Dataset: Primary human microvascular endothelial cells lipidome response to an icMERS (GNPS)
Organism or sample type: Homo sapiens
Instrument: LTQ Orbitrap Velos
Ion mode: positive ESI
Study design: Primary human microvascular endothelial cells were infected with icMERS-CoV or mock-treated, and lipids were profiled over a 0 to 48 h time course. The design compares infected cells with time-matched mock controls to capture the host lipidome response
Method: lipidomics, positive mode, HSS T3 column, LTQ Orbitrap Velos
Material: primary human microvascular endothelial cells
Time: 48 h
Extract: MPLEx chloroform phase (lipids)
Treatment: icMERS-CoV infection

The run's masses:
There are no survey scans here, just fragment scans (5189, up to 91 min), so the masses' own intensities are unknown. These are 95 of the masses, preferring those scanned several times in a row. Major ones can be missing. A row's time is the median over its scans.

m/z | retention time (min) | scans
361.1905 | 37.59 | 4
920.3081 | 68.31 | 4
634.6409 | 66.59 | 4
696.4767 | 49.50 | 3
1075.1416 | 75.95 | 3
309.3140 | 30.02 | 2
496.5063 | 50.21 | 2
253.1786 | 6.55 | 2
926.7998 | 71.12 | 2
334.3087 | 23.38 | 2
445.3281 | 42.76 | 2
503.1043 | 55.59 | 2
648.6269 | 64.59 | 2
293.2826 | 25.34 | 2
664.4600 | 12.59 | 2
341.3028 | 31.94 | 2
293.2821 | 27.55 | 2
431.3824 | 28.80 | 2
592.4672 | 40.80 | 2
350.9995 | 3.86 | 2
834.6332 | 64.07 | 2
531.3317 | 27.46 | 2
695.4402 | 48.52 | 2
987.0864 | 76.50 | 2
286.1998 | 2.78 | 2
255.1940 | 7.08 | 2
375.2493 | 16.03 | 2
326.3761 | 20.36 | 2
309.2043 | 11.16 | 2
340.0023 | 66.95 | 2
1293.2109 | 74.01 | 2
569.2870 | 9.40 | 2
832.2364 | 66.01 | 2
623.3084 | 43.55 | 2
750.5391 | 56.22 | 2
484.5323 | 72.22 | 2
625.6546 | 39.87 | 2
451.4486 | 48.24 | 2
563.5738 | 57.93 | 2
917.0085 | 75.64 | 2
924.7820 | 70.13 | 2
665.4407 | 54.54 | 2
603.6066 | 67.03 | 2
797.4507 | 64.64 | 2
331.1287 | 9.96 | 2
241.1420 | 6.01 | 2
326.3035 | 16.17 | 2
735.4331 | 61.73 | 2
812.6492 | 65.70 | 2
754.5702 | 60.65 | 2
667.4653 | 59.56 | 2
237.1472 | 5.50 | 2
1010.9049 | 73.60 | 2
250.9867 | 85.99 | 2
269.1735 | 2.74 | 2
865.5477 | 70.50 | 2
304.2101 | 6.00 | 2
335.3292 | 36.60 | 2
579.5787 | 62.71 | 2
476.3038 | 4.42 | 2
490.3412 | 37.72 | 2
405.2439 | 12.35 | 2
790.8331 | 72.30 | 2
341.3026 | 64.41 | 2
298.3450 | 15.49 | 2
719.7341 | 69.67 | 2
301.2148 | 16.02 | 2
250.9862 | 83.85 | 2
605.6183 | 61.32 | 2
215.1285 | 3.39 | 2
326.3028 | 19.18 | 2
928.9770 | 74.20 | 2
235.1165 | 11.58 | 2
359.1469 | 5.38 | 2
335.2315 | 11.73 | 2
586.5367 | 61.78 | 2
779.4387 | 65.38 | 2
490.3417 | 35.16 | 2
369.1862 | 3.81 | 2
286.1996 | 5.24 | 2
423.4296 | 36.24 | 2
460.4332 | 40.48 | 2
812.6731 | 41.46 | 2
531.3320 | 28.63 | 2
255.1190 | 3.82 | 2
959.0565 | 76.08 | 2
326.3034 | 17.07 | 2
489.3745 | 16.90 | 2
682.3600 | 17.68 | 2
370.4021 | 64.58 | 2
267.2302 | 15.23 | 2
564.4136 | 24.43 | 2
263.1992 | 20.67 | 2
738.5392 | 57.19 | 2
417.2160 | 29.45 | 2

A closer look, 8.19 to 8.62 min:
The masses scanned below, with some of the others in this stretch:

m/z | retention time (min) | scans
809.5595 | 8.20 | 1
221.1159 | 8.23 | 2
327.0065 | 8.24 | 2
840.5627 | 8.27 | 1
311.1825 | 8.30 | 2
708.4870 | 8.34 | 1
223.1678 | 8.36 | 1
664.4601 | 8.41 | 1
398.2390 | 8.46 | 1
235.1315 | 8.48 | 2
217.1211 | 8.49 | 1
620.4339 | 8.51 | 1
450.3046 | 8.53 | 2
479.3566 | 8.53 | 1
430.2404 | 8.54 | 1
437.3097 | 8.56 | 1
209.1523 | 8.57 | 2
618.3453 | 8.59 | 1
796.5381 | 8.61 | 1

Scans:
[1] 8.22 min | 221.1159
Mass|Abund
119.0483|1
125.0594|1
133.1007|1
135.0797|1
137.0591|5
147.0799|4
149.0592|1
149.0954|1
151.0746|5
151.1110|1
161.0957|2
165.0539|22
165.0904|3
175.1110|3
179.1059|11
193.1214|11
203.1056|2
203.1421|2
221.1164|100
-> The ion is C13H17O3+. Estimated probability 1.00.
Peaks: 221.1164: C13H17O3+ (precursor); 203.1056: C13H15O2+; 193.1214: C12H17O2+; 179.1059: C11H15O2+; 175.1110: C12H15O+; 165.0904: C10H13O2+; 165.0539: C9H9O3+; 161.0957: C11H13O+; 151.1110: C10H15O+; 151.0746: C9H11O2+; 149.0954: C10H13O+; 149.0592: C9H9O2+; 147.0799: C10H11O+; 137.0591: C8H9O2+; 135.0797: C9H11O+

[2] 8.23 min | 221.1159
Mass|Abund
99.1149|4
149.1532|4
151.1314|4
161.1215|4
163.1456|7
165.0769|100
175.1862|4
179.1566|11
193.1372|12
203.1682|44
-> Tentative composition C13H17O3+. This scan alone may not settle the call. Much of the strong signal is not assigned to this ion.

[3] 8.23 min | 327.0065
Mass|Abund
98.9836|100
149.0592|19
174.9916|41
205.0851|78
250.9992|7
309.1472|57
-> Ion C9H19Cl3O4P+, likely [M+H]+ of C9H18Cl3O4P; structure open.

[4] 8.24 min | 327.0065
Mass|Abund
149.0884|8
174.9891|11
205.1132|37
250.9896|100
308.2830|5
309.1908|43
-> The ion is C9H19Cl3O4P+. This scan alone may not settle the call.

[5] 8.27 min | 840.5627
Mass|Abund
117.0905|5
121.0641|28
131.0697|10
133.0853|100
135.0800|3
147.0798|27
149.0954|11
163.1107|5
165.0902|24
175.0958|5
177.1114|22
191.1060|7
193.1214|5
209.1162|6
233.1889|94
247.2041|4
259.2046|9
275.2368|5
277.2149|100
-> Ion C42H82NO15+, likely [M+NH4]+ of C42H78O15; structure open. Estimated probability 0.90.
Peaks: 277.2149: C18H29O2+; 275.2368: C19H31O+; 259.2046: C18H27O+; 233.1889: C16H25O+; 209.1162: C12H17O3+; 193.1214: C12H17O2+; 191.1060: C12H15O2+; 177.1114: C8H17O4+; 175.0958: C8H15O4+; 165.0902: C10H13O2+; 163.1107: C11H15O+; 149.0954: C10H13O+; 147.0798: C10H11O+; 133.0853: C6H13O3+; 131.0697: C6H11O3+; 121.0641: C8H9O+; 117.0905: C6H13O2+
Possible structures for C42H78O15 [M+NH4]+ (probability): 0.45 Triton X-100.14, CC(C)(C)CC(C)(C)c1ccc(OCCOCCOCCOCCOCCOCCOCCOCCOCCOCCOCCOCCOCCOCCO)cc1; 0.15 CCCCCCCCc1ccc(OCCOCCOCCOCCOCCOCCOCCOCCOCCOCCOCCOCCOCCOCCO)cc1; 0.40 something else

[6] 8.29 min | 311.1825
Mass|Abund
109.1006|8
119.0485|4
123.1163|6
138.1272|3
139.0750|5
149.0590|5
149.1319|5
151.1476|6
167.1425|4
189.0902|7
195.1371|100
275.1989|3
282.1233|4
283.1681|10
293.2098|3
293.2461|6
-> Tentative composition C17H27O5+. The call may need more than this one scan. Estimated probability 0.75.
Peaks: 195.1371: C12H19O2+; 151.1476: C11H19+; 149.1319: C11H17+; 149.0590: C9H9O2+; 139.0750: C8H11O2+; 123.1163: C9H15+; 119.0485: C8H7O+; 109.1006: C8H13+

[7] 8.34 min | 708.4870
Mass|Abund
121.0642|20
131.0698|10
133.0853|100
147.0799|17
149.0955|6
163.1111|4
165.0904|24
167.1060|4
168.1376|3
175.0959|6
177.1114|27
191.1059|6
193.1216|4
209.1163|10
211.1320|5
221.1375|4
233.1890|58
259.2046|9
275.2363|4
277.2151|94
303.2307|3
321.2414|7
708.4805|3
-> Ion C36H70NO12+, likely [M+NH4]+ of C36H66O12; structure open. Estimated probability 0.90.
Peaks: 708.4805: C36H70NO12+ (precursor); 321.2414: C20H33O3+; 277.2151: C18H29O2+; 275.2363: C19H31O+; 259.2046: C18H27O+; 233.1890: C16H25O+; 221.1375: C10H21O5+; 211.1320: C12H19O3+; 209.1163: C12H17O3+; 191.1059: C12H15O2+; 177.1114: C8H17O4+; 175.0959: C8H15O4+; 167.1060: C10H15O2+; 165.0904: C10H13O2+; 149.0955: C10H13O+; 147.0799: C10H11O+; 133.0853: C6H13O3+; 131.0698: C6H11O3+; 121.0642: C8H9O+
Possible structures for C36H66O12 [M+NH4]+ (probability): 0.44 Octoxynol-11, CC(C)(C)CC(C)(C)c1ccc(OCCOCCOCCOCCOCCOCCOCCOCCOCCOCCOCCO)cc1; 0.20 CCCCCCCCc1ccc(OCCOCCOCCOCCOCCOCCOCCOCCOCCOCCOCCO)cc1; 0.36 something else

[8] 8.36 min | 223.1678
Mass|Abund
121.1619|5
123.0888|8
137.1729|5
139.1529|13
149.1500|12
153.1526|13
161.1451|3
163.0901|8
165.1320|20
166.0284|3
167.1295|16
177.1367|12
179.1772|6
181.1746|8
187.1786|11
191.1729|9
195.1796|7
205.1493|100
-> The ion is C14H23O2+. This scan alone may not settle the call. Much of the strong signal is not assigned to this ion.

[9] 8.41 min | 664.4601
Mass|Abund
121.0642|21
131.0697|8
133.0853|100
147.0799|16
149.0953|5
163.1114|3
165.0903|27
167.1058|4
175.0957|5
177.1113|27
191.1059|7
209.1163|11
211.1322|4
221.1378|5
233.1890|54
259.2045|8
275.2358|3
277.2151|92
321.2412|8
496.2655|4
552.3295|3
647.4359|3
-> Ion C34H66NO11+, likely [M+NH4]+ of C34H62O11; structure open. Estimated probability 0.97.
Peaks: 321.2412: C20H33O3+; 277.2151: C18H29O2+; 259.2045: C18H27O+; 233.1890: C16H25O+; 221.1378: C10H21O5+; 209.1163: C12H17O3+; 191.1059: C12H15O2+; 177.1113: C8H17O4+; 175.0957: C8H15O4+; 167.1058: C10H15O2+; 165.0903: C10H13O2+; 149.0953: C10H13O+; 147.0799: C10H11O+; 133.0853: C6H13O3+; 131.0697: C6H11O3+; 121.0642: C8H9O+
Possible structures for C34H62O11 [M+NH4]+ (probability): 0.47 Oxtoxynol-10, CC(C)(C)CC(C)(C)c1ccc(OCCOCCOCCOCCOCCOCCOCCOCCOCCOCCO)cc1; 0.09 CCCCCCCCc1ccc(OCCOCCOCCOCCOCCOCCOCCOCCOCCOCCO)cc1; 0.03 CCCCCC(C)(C)c1ccc(OCCOCCOCCOCCOCCOCCOCCOCCOCCOCCO)cc1; 0.41 something else

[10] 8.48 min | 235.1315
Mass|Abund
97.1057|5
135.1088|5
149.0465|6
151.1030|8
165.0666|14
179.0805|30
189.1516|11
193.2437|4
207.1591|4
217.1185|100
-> Ion C14H19O3+, likely [M+H]+ of C14H18O3; structure open.

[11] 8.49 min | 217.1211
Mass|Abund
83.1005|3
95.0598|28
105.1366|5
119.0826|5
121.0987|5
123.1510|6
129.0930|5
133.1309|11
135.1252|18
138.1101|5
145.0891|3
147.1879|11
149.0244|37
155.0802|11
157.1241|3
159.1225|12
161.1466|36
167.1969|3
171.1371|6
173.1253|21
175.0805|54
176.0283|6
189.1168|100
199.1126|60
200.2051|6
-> The ion is C14H17O2+. This scan alone may not settle the call. Much of the strong signal is not assigned to this ion.

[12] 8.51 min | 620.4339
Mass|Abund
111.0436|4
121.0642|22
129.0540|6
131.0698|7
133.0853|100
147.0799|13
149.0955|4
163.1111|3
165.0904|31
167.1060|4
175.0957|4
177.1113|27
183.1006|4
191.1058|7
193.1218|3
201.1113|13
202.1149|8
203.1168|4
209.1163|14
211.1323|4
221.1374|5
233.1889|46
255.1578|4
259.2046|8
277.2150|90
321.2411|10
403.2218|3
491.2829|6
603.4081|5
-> Ion C32H62NO10+, likely [M+NH4]+ of C32H58O10; structure open. Estimated probability 0.99.
Peaks: 603.4081: C32H59O10+; 491.2829: C24H43O10+; 321.2411: C20H33O3+; 277.2150: C18H29O2+; 259.2046: C18H27O+; 255.1578: C14H23O4+; 233.1889: C16H25O+; 221.1374: C10H21O5+; 209.1163: C12H17O3+; 201.1113: C10H17O4+; 191.1058: C12H15O2+; 183.1006: C10H15O3+; 177.1113: C8H17O4+; 175.0957: C8H15O4+; 165.0904: C10H13O2+; 149.0955: C10H13O+; 147.0799: C10H11O+; 133.0853: C6H13O3+; 131.0698: C6H11O3+; 129.0540: C6H9O3+; 121.0642: C8H9O+; 111.0436: C6H7O2+
Possible structures for C32H58O10 [M+NH4]+ (probability): 0.44 Igepal CA, CC(C)(C)CC(C)(C)c1ccc(OCCOCCOCCOCCOCCOCCOCCOCCOCCO)cc1; 0.14 CCCCCCCCc1ccc(OCCOCCOCCOCCOCCOCCOCCOCCOCCO)cc1; 0.42 something else

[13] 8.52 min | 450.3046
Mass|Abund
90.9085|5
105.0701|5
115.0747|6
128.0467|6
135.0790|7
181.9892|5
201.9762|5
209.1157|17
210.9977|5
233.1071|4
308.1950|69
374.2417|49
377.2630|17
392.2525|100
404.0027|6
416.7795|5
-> Unknown.

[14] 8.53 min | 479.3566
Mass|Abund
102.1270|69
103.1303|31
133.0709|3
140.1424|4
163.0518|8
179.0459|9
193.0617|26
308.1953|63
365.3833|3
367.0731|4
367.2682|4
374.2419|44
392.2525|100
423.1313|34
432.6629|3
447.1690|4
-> By mass alone: 102.1270 C6H16N+. Formula candidates: C26H47N4O4+ 0.22.

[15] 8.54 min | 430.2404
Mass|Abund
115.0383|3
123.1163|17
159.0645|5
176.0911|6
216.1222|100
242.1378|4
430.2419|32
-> Likely COC(=O)CCC(=O)OCCN1C(C)(C)CC(OC(=O)CCC(=O)OC)CC1(C)C (C21H35NO8, [M+H]+). Estimated probability 0.76.
Peaks: 430.2419: C21H36NO8+ (precursor); 242.1378: C12H20NO4+; 216.1222: C10H18NO4+; 176.0911: C7H14NO4+; 159.0645: C7H11O4+ (*CCOC(=O)CCC(=O)OC); 123.1163: C9H15+
Possible structures for C21H35NO8 [M+H]+ (probability): 0.76 COC(=O)CCC(=O)OCCN1C(C)(C)CC(OC(=O)CCC(=O)OC)CC1(C)C; 0.24 something else

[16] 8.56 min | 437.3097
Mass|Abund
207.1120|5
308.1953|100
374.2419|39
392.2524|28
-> Neutral losses: C2H7N to 392.2524. Formula candidates: C23H41N4O4+ 0.70. If right, neutral C23H40N4O4, [M+H]+. Assuming C23H41N4O4+: fragments: 392.2524 C21H34N3O4+, 374.2419 C21H32N3O3+, 308.1953 C16H26N3O3+, 207.1120 C11H15N2O2+.

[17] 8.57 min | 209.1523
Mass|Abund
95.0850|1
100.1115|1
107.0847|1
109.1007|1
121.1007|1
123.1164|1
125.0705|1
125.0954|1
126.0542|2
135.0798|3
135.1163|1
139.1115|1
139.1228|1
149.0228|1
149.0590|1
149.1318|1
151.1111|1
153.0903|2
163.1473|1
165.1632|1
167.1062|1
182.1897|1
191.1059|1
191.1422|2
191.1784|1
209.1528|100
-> Ion C13H21O2+, likely [M+H]+ of C13H20O2; structure open. Estimated probability 0.86.
Peaks: 209.1528: C13H21O2+ (precursor); 191.1422: C13H19O+; 167.1062: C10H15O2+; 165.1632: C12H21+; 163.1473: C12H19+; 153.0903: C9H13O2+; 151.1111: C10H15O+; 149.1318: C11H17+; 139.1115: C9H15O+; 135.1163: C10H15+; 135.0798: C9H11O+; 125.0954: C8H13O+; 123.1164: C9H15+; 121.1007: C9H13+; 109.1007: C8H13+; 107.0847: C8H11+; 95.0850: C7H11+

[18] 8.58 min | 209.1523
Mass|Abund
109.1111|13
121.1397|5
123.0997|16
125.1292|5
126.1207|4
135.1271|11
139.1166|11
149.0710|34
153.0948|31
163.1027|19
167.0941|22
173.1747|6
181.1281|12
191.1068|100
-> The ion is C13H21O2+. This scan alone may not settle the call. Much of the strong signal is not assigned to this ion.

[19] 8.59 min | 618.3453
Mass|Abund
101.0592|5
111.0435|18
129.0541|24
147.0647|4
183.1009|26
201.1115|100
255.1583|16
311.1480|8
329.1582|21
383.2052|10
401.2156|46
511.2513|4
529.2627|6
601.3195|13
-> Likely (AA-BD)3 cyclic, O=C1CCCCC(=O)OCCCCOC(=O)CCCCC(=O)OCCCCOC(=O)CCCCC(=O)OCCCCO1 (C30H48O12, [M+NH4]+). Estimated probability 0.82.
Peaks: 601.3195: C30H49O12+; 529.2627: C26H41O11+; 401.2156: C20H33O8+; 383.2052: C20H31O7+; 329.1582: C16H25O7+; 311.1480: C16H23O6+; 255.1583: C14H23O4+; 201.1115: C10H17O4+; 183.1009: C10H15O3+; 129.0541: C6H9O3+; 111.0435: C6H7O2+; 101.0592: C5H9O2+
Possible structures for C30H48O12 [M+NH4]+ (probability): 0.82 (AA-BD)3 cyclic, O=C1CCCCC(=O)OCCCCOC(=O)CCCCC(=O)OCCCCOC(=O)CCCCC(=O)OCCCCO1; 0.18 something else

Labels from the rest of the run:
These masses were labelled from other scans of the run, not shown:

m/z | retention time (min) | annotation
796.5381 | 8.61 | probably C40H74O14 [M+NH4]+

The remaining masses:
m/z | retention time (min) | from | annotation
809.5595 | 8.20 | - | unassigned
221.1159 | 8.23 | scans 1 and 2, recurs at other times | C13H17O3+ (perhaps background, or a peak's tail)
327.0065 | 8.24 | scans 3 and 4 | probably C9H18Cl3O4P [M+H]+
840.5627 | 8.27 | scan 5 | probably C42H78O15 [M+NH4]+
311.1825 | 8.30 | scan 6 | tentatively C17H27O5+
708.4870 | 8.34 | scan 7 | probably C36H66O12 [M+NH4]+
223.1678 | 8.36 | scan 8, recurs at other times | probably C14H23O2+ (the spectrum may be mixed) (perhaps background, or a peak's tail)
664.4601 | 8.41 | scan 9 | probably C34H62O11 [M+NH4]+
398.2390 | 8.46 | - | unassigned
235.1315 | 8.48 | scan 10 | probably C14H18O3 [M+H]+
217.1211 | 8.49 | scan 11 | probably C14H17O2+ (the spectrum may be mixed)
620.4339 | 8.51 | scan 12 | probably C32H58O10 [M+NH4]+
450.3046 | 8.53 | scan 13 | unassigned
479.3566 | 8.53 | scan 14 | unassigned
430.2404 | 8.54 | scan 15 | likely COC(=O)CCC(=O)OCCN1C(C)(C)CC(OC(=O)CCC(=O)OC)CC1(C)C, C21H35NO8 [M+H]+, usually a lab contaminant
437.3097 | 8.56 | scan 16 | unassigned
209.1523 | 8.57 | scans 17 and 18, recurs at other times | probably C13H20O2 [M+H]+ (perhaps background, or a peak's tail)
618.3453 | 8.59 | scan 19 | likely (AA-BD)3 cyclic, C30H48O12 [M+NH4]+, usually a lab contaminant